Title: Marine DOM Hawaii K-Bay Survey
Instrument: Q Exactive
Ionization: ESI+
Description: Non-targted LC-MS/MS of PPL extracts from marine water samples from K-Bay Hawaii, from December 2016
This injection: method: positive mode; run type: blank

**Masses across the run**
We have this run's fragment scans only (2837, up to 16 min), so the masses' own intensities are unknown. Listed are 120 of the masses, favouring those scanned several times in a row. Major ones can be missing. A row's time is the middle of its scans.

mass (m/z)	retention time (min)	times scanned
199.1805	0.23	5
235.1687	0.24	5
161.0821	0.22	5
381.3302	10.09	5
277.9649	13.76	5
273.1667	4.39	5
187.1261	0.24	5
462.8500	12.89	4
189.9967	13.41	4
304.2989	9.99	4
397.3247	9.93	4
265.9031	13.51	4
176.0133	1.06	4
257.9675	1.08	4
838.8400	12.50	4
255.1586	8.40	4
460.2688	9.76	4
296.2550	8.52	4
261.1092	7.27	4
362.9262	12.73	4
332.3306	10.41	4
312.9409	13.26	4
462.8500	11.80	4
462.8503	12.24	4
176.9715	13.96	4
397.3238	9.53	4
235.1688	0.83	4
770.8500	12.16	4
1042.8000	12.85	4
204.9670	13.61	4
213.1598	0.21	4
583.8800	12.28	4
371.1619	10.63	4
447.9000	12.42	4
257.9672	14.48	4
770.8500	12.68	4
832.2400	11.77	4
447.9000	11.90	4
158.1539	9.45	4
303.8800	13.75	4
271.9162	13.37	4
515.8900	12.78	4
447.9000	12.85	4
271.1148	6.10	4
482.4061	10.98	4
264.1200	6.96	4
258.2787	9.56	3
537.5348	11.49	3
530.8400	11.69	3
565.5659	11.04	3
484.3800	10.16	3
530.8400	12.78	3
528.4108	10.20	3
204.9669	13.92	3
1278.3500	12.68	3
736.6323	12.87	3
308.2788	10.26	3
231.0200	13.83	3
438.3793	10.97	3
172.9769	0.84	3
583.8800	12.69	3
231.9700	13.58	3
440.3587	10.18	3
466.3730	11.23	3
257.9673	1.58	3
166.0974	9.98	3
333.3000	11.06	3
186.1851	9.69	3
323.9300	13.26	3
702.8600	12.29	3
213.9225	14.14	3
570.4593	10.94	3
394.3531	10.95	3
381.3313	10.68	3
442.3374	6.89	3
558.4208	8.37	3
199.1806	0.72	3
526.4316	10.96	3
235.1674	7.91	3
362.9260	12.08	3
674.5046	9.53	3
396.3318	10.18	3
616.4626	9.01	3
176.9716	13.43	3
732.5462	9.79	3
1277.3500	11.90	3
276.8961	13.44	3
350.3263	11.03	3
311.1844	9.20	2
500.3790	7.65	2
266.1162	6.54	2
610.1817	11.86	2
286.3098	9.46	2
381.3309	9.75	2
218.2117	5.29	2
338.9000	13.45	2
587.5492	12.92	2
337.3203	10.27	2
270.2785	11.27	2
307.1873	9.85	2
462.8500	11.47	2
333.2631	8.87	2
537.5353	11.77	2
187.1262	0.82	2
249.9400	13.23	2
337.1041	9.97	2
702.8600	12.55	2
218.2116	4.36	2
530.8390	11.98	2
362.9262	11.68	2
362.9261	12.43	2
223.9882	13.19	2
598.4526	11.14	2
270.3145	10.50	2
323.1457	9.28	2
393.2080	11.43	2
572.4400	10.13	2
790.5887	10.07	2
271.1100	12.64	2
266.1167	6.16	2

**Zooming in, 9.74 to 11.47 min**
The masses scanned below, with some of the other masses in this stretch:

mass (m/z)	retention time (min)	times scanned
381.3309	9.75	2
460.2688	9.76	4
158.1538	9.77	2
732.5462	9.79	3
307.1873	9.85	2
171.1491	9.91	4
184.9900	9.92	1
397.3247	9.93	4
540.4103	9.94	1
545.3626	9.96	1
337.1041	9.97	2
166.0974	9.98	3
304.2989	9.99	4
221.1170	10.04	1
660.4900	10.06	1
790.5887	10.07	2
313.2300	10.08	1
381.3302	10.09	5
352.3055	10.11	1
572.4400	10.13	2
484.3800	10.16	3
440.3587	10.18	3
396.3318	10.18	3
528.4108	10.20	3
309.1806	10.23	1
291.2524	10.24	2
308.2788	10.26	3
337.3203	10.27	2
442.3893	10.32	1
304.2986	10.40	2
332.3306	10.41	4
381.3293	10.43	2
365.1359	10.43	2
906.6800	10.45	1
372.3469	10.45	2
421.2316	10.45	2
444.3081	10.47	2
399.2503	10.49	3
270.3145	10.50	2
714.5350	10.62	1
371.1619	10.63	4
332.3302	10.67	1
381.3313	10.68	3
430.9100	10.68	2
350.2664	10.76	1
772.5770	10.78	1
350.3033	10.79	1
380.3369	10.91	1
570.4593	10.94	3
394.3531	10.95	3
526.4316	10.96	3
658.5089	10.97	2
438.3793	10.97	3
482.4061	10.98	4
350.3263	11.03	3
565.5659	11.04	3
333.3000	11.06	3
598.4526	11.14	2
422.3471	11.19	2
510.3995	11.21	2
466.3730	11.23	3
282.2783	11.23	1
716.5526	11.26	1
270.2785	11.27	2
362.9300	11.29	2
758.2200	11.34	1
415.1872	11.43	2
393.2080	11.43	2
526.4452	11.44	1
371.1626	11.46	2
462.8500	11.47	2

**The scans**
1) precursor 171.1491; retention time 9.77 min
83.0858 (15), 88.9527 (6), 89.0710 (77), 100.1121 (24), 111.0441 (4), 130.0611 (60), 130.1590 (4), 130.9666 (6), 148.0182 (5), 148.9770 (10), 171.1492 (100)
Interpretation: Ion C9H19N2O+, likely [M+H]+ of C9H18N2O; structure open. (p = 0.82).
Peak assignments:
83.0858 C6H11+ (loss of C3H8N2O)
89.0710 C3H9N2O+ (loss of C6H10)
100.1121 C6H14N+ (loss of C3H5NO)
171.1492 C9H19N2O+ (precursor)
Chance of each structure for C9H18N2O [M+H]+:
0.25 2-amino-N-cyclohexylpropanamide, CC(N)C(=O)NC1CCCCC1
0.12 1-Cyclohexyl-3-ethylurea, CCNC(=O)NC1CCCCC1
0.63 none of these

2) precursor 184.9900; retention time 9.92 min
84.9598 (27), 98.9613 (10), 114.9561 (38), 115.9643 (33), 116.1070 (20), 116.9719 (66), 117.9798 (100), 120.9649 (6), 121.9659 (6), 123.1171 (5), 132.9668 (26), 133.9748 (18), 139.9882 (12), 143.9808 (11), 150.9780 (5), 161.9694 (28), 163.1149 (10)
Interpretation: Reads as inorganic or metal-containing ion. (p = 0.80)

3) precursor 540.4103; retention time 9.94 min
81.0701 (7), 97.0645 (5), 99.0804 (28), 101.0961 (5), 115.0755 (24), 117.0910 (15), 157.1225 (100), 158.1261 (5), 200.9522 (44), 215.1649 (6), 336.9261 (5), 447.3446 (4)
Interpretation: Ion formula probably C27H58NO9+. (p = 0.51).
Peak assignments:
81.0701 C6H9+
97.0645 C6H9O+
99.0804 C6H11O+
101.0961 C6H13O+
115.0755 C6H11O2+
117.0910 C6H13O2+
157.1225 C9H17O2+
215.1649 C12H23O3+

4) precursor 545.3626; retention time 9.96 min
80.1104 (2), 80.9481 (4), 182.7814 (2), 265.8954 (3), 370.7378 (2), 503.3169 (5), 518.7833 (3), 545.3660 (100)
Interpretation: Ion formula probably C27H54NaO9+. This ion alone may not settle the call.

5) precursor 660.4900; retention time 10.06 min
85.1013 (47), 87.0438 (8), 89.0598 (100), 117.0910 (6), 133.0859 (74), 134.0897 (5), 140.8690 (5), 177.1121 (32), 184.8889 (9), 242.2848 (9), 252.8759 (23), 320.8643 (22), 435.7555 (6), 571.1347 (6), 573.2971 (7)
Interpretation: Tentatively CCCCCCCCCCOCCOCCOCCOCCOCCOCCOCCOCCOCCOCCOCCO or a related isomer (C32H66O12, [M+NH4]+). (p = 0.56). Class: Organooxygen compounds.
Peak assignments:
85.1013 C6H13+
87.0438 C4H7O2+
89.0598 C4H9O2+
117.0910 C6H13O2+
133.0859 C6H13O3+
177.1121 C8H17O4+
242.2848 C16H36N+

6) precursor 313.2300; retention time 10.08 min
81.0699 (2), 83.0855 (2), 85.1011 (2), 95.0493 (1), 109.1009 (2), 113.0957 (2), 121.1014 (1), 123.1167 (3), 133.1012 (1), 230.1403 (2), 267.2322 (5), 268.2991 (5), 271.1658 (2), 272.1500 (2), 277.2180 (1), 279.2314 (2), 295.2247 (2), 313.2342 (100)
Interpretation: Formula: undetermined. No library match.

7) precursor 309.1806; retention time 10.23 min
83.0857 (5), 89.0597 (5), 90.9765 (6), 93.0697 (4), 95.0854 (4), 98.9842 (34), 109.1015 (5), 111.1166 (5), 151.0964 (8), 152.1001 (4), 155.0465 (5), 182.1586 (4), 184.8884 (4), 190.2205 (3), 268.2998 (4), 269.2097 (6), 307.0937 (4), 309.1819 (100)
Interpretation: Ion formula probably C19H26NaO2+. This ion alone may not settle the call. (p = 0.77).
Peak assignments:
83.0857 C6H11+
93.0697 C7H9+
95.0854 C7H11+
109.1015 C8H13+
111.1166 C8H15+ (loss of C11H11NaO2)
155.0465 C9H8NaO+ (loss of C10H18O)
309.1819 C19H26NaO2+ (precursor)

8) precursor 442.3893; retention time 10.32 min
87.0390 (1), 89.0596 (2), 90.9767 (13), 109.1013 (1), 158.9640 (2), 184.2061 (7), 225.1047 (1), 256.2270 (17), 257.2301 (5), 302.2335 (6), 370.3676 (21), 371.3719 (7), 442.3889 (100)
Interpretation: Ion formula probably C26H52NO4+. (p = 0.66).
Peak assignments:
109.1013 C8H13+
184.2061 C12H26N+
256.2270 C15H30NO2+ (loss of C11H22O2)
302.2335 C16H32NO4+ (loss of C10H20)
370.3676 C23H48NO2+ (loss of C3H4O2)
442.3889 C26H52NO4+ (precursor)

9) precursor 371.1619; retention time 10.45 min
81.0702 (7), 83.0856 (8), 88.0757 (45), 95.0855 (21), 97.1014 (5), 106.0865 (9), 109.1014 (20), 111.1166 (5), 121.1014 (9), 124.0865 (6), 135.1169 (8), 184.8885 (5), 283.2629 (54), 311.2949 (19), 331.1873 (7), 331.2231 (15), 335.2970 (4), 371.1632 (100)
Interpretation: Formula: undetermined. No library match.

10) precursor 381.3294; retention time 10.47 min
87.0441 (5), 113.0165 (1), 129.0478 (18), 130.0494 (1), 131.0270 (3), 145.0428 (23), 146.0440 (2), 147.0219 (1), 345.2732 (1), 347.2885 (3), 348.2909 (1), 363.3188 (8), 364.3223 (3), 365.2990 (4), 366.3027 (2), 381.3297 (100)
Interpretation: Losses from the precursor: H2O to 363.3188. Formula: undetermined. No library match.

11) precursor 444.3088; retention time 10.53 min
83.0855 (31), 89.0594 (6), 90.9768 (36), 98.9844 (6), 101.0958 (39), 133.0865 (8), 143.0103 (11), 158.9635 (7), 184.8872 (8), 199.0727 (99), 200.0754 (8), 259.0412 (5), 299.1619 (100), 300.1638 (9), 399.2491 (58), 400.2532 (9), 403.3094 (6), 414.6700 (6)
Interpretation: Ion C20H47NO7P+, likely [M+NH4]+ of C20H43O7P; structure open. (p = 0.83).
Peak assignments:
83.0855 C6H11+
89.0594 C4H9O2+
98.9844 H4O4P+
101.0958 C6H13O+
133.0865 C6H13O3+
143.0103 C2H8O5P+
199.0727 C6H16O5P+
299.1619 C12H28O6P+ (loss of C8H19NO)
399.2491 C18H40O7P+ (loss of C2H7N)
Chance of each structure for C20H43O7P [M+NH4]+:
0.10 CCCCCCOCCOP(=O)(OCCOCCCC)OCCOCCCC (in silico)
0.90 none of these

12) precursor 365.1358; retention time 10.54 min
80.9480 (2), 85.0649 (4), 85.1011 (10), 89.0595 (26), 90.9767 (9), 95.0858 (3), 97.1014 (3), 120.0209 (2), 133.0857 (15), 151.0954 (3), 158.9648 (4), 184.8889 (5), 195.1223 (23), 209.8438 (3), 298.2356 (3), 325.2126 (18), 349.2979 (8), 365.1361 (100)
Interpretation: Ion formula probably C20H22NaO5+. This ion alone may not settle the call.

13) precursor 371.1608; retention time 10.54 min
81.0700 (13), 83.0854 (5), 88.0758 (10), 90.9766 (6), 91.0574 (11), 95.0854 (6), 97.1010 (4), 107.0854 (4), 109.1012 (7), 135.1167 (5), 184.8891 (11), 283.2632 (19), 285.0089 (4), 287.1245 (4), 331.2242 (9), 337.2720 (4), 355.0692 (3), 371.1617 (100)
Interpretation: Formula: undetermined. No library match.

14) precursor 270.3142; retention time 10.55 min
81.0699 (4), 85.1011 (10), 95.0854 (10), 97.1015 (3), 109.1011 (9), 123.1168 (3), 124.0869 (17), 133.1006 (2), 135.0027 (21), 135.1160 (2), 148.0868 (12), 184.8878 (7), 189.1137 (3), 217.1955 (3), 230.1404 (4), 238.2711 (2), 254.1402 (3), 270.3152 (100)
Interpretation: Ion C18H40N+, likely [M+NH4]+ of C18H36; structure open.

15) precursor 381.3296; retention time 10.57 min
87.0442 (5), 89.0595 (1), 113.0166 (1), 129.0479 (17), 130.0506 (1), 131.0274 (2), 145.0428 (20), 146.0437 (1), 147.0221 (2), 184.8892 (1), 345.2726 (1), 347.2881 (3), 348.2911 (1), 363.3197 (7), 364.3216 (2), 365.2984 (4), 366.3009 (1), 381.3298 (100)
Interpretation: Losses from the precursor: H2O to 363.3197. Formula: undetermined. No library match.

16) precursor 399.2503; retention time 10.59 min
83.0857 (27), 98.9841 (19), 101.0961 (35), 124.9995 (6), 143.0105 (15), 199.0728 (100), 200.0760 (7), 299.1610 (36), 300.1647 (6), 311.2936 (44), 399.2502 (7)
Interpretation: Likely Tri(butoxyethyl)phosphate, CCCCOCCOP(=O)(OCCOCCCC)OCCOCCCC (C18H39O7P, [M+H]+). (p = 0.87). Class: Organic phosphoric acids and derivatives.
Peak assignments:
83.0857 C6H11+
98.9841 H4O4P+
101.0961 C6H13O+ (piece *CCOCCCC)
124.9995 C2H6O4P+
143.0105 C2H8O5P+
199.0728 C6H16O5P+
299.1610 C12H28O6P+ (piece *OP(=O)(OCCOCCCC)OCCOCCCC)
399.2502 C18H40O7P+ (precursor)
Chance of each structure for C18H39O7P [M+H]+:
0.87 Tri(butoxyethyl)phosphate, CCCCOCCOP(=O)(OCCOCCCC)OCCOCCCC
0.13 none of these

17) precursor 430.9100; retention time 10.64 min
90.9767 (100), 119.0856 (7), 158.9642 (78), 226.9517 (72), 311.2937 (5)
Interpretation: Reads as salt cluster ion. (p = 0.80)

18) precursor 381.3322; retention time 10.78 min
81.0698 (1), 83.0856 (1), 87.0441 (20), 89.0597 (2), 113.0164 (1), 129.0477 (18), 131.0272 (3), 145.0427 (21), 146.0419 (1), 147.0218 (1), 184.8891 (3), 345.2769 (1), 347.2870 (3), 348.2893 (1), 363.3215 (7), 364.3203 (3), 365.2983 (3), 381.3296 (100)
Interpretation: Losses from the precursor: H2O to 363.3215. Formula: undetermined. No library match.

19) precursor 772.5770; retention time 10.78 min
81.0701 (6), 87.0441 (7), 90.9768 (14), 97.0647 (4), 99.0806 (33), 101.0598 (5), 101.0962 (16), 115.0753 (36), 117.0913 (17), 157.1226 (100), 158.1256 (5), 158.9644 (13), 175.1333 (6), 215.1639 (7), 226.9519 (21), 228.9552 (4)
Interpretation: Ion formula probably C39H82NO13+. (p = 0.53).
Peak assignments:
81.0701 C6H9+
87.0441 C4H7O2+
97.0647 C6H9O+
99.0806 C6H11O+
101.0598 C5H9O2+
101.0962 C6H13O+
115.0753 C6H11O2+
117.0913 C6H13O2+
157.1226 C9H17O2+
175.1333 C9H19O3+
215.1639 C12H23O3+
Chance of each structure for C39H78O13 [M+NH4]+:
0.09 C=CCOCC(C)OCC(C)OCC(C)OCC(C)OCC(C)OCC(C)OCC(C)OCC(C)OCC(C)OCC(C)OCC(C)OCC(C)O (in silico)
0.04 C=CCOC(C)COC(C)COC(C)COC(C)COC(C)COC(C)COC(C)COC(C)COC(C)COC(C)COC(C)COC(C)CO (in silico)
0.87 none of these

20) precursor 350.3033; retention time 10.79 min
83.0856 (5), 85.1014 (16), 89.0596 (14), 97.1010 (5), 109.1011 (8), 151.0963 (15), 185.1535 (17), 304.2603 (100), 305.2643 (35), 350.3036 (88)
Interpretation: Losses from the precursor: C2H6O to 304.2603. Formula: undetermined. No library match.

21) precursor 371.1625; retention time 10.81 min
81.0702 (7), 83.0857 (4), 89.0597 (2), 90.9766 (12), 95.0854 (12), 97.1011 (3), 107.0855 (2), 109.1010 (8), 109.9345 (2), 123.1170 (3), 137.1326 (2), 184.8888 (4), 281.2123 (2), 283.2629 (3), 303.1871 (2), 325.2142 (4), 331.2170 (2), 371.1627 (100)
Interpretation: Formula: undetermined. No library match.

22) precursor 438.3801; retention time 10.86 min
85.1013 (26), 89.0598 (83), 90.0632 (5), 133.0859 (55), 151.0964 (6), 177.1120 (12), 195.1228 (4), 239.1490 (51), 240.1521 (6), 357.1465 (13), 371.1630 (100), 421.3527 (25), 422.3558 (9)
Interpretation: Ion C23H52NO6+, likely [M+NH4]+ of C23H48O6; structure open. (p = 0.96). Class: Organooxygen compounds.
Peak assignments:
85.1013 C6H13+
151.0964 C6H15O4+
195.1228 C8H19O5+
239.1490 C10H23O6+ (loss of C13H29N)
421.3527 C23H49O6+ (loss of NH3)

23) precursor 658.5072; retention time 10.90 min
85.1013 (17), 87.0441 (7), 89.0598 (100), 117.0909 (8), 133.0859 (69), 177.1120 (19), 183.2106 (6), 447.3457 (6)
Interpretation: Tentatively C13-Alcohol-10-ethoxylate, CCCCCCCCCCCCCOCCOCCOCCOCCOCCOCCOCCOCCOCCOCCO or a related isomer (C33H68O11, [M+NH4]+). (p = 0.52). Class: Organooxygen compounds.
Peak assignments:
85.1013 C6H13+
87.0441 C4H7O2+
89.0598 C4H9O2+
117.0909 C6H13O2+
133.0859 C6H13O3+
177.1120 C8H17O4+
183.2106 C13H27+
Chance of each structure for C33H68O11 [M+NH4]+:
0.41 C13-Alcohol-10-ethoxylate, CCCCCCCCCCCCCOCCOCCOCCOCCOCCOCCOCCOCCOCCOCCO
0.05 CC(C)CCCCCCCCCCOCCOCCOCCOCCOCCOCCOCCOCCOCCOCCO
0.54 none of these

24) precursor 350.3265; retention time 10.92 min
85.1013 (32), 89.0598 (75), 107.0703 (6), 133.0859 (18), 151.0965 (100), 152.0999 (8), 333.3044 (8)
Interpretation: Tentatively 2-[2-(2-tridecoxyethoxy)ethoxy]ethanol, CCCCCCCCCCCCCOCCOCCOCCO or a related isomer (C19H40O4, [M+NH4]+). (p = 0.56). Class: Organooxygen compounds.
Peak assignments:
85.1013 C6H13+
107.0703 C4H11O3+
151.0965 C6H15O4+ (loss of C13H29N)

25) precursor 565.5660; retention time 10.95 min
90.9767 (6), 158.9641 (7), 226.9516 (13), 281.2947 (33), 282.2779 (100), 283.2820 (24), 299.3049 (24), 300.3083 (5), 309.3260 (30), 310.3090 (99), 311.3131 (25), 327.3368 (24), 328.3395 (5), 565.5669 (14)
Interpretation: [M+H]+ of C36H72N2O2; probably N-[2-(hexadecanoylamino)ethyl]octadecanamide, CCCCCCCCCCCCCCCCCC(=O)NCCNC(=O)CCCCCCCCCCCCCCC or a near isomer. (p = 0.73). Class: Fatty Acyls.
Peak assignments:
281.2947 C18H37N2+
282.2779 C18H36NO+
299.3049 C18H39N2O+
309.3260 C20H41N2+
310.3090 C20H40NO+
327.3368 C20H43N2O+
565.5669 C36H73N2O2+ (precursor)

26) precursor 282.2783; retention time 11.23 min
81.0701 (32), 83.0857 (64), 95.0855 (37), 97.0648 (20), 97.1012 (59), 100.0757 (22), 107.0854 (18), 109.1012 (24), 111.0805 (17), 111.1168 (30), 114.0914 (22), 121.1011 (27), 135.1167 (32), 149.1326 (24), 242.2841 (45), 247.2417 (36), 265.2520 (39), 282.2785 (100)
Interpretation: A weak lead: FA 18:1 amide, C18H35NO, [M+H]+. (p = 0.52).
Peak assignments:
81.0701 C6H9+
83.0857 C6H11+ (loss of C12H25NO)
95.0855 C7H11+ (loss of C11H25NO)
97.0648 C6H9O+ (loss of C12H27N)
97.1012 C7H13+ (loss of C11H23NO)
100.0757 C5H10NO+ (loss of C13H26)
107.0854 C8H11+
109.1012 C8H13+ (loss of C10H23NO)
111.0805 C7H11O+ (loss of C11H25N)
111.1168 C8H15+ (loss of C10H21NO)
114.0914 C6H12NO+ (loss of C12H24)
121.1011 C9H13+
135.1167 C10H15+
149.1326 C11H17+
247.2417 C18H31+ (loss of H2O + NH3)
265.2520 C18H33O+ (loss of NH3)
282.2785 C18H36NO+ (precursor)

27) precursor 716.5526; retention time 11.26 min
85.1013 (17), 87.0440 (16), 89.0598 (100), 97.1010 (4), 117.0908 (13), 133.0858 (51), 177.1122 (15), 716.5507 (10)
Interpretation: Tentatively CCCCCCCCCCCCCCOCCOCCOCCOCCOCCOCCOCCOCCOCCOCCOCCO or a related isomer (C36H74O12, [M+NH4]+). (p = 0.68). Class: Organooxygen compounds.
Peak assignments:
85.1013 C6H13+
87.0440 C4H7O2+
89.0598 C4H9O2+
97.1010 C7H13+
117.0908 C6H13O2+
133.0858 C6H13O3+
177.1122 C8H17O4+
716.5507 C36H78NO12+ (precursor)

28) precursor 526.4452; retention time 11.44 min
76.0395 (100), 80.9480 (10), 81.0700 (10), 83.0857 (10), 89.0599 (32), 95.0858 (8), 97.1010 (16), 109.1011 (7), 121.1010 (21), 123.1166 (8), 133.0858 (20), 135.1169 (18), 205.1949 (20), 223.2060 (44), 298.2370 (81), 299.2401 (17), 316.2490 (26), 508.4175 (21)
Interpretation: Ion C31H60NO5+, likely [M+H]+ of C31H59NO5; structure open. (p = 0.96). Class: Carboxylic acids and derivatives.
Peak assignments:
76.0395 C2H6NO2+
81.0700 C6H9+
83.0857 C6H11+
95.0858 C7H11+
97.1010 C7H13+
109.1011 C8H13+
121.1010 C9H13+
123.1166 C9H15+
135.1169 C10H15+
205.1949 C15H25+
223.2060 C15H27O+
298.2370 C17H32NO3+
316.2490 C17H34NO4+
Chance of each structure for C31H59NO5 [M+H]+:
0.07 2-(8-tetradecanoyloxypentadecanoylamino)acetic acid, CCCCCCCCCCCCCC(=O)OC(CCCCCCC)CCCCCCC(=O)NCC(=O)O
0.03 CC(C)CCCCCCCCCCC(=O)OC(CCCCCCCCCC(C)C)CC(=O)NCC(=O)O (in silico)
0.90 none of these

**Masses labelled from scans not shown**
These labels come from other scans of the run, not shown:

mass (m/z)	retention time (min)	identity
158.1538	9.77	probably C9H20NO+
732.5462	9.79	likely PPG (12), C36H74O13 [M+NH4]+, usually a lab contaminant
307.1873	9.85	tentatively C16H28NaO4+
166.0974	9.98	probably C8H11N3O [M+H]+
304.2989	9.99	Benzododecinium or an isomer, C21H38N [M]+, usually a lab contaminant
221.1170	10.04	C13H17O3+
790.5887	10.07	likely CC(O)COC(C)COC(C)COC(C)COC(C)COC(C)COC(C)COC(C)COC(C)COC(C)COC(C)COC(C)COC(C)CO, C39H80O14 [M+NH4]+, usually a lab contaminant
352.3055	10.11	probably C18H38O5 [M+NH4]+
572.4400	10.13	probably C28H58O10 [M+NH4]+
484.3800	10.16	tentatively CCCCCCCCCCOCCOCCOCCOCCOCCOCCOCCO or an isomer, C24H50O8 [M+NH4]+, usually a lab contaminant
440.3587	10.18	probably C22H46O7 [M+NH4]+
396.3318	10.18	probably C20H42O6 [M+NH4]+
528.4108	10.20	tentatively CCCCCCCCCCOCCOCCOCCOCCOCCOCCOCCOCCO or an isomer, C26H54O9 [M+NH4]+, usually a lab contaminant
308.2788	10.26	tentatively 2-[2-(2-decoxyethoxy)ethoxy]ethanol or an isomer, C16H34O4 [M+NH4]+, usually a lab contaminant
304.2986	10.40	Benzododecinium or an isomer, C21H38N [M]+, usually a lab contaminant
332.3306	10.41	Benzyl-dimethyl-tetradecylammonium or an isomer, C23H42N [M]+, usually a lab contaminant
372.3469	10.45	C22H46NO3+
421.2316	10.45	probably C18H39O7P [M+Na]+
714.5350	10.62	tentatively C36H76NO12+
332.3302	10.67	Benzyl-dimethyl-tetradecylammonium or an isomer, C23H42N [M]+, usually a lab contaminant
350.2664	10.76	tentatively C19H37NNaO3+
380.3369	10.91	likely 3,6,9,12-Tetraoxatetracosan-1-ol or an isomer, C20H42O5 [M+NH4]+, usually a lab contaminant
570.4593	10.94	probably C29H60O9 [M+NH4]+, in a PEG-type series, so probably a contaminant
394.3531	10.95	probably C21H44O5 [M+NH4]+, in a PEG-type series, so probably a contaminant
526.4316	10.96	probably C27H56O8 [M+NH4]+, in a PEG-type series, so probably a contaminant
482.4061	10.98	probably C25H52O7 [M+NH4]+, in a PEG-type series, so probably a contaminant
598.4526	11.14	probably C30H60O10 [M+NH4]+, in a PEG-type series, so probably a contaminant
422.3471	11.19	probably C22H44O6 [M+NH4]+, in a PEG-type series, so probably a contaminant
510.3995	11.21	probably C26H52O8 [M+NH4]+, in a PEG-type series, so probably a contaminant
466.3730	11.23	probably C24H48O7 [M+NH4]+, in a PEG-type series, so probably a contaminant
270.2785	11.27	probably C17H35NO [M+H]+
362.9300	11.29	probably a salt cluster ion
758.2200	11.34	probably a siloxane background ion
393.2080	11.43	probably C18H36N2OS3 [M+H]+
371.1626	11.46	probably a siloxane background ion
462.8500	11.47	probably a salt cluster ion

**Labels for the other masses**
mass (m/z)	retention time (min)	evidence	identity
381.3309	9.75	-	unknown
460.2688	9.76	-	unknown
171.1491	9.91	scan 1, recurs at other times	probably C9H18N2O [M+H]+ (perhaps background, or a peak's tail)
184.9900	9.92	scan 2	probably an inorganic or metal-containing ion
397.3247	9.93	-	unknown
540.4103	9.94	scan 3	tentatively C27H58NO9+
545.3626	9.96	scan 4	tentatively C27H54NaO9+
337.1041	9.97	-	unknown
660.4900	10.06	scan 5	tentatively CCCCCCCCCCOCCOCCOCCOCCOCCOCCOCCOCCOCCOCCOCCO or an isomer, C32H66O12 [M+NH4]+, usually a lab contaminant
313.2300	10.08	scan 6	unknown
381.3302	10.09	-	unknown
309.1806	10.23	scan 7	tentatively C19H26NaO2+
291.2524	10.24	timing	probably [M+H]+ of the molecule that gives 308.2788 (tentatively 2-[2-(2-decoxyethoxy)ethoxy]ethanol or an isomer), usually a lab contaminant
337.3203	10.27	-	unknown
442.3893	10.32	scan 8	tentatively C26H52NO4+
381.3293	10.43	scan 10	unknown
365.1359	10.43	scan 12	tentatively C20H22NaO5+
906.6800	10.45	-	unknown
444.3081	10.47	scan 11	probably C20H43O7P [M+NH4]+
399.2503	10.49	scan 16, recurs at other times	likely Tri(butoxyethyl)phosphate, C18H39O7P [M+H]+, usually a lab contaminant (perhaps background, or a peak's tail)
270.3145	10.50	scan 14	probably C18H36 [M+NH4]+
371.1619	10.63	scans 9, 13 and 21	unknown
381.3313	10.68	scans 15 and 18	unknown
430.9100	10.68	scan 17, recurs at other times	probably a salt cluster ion (perhaps background, or a peak's tail)
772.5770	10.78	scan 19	tentatively C39H82NO13+
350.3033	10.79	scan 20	unknown
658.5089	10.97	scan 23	tentatively C13-Alcohol-10-ethoxylate or an isomer, C33H68O11 [M+NH4]+, usually a lab contaminant
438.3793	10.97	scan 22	probably C23H48O6 [M+NH4]+, in a PEG-type series, so probably a contaminant
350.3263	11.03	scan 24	tentatively 2-[2-(2-tridecoxyethoxy)ethoxy]ethanol or an isomer, C19H40O4 [M+NH4]+, usually a lab contaminant
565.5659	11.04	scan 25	likely N-[2-(hexadecanoylamino)ethyl]octadecanamide or an isomer, C36H72N2O2 [M+H]+, usually a lab contaminant
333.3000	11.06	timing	probably [M+H]+ of the molecule that gives 350.3263 (tentatively 2-[2-(2-tridecoxyethoxy)ethoxy]ethanol or an isomer), usually a lab contaminant
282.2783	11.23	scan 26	tentatively FA 18:1 amide, C18H35NO [M+H]+, usually a lab contaminant
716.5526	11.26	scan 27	tentatively CCCCCCCCCCCCCCOCCOCCOCCOCCOCCOCCOCCOCCOCCOCCOCCO or an isomer, C36H74O12 [M+NH4]+, usually a lab contaminant
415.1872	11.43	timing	probably [M+Na]+ of the molecule that gives 393.2080 (C18H36N2OS3)
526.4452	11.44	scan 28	probably C31H59NO5 [M+H]+

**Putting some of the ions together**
- At 10.26 min, 2 masses probably come from one molecule, tentatively 2-[2-(2-decoxyethoxy)ethoxy]ethanol or an isomer (C16H34O4), usually a lab contaminant: 308.2788 [M+NH4]+ and 291.2524 [M+H]+.
- At 11.03 min, 2 masses probably come from one molecule, tentatively 2-[2-(2-tridecoxyethoxy)ethoxy]ethanol or an isomer (C19H40O4), usually a lab contaminant: 350.3263 [M+NH4]+ and 333.3000 [M+H]+.
- At 11.43 min, 2 masses probably come from one molecule, C18H36N2OS3: 393.2080 [M+H]+ and 415.1872 [M+Na]+.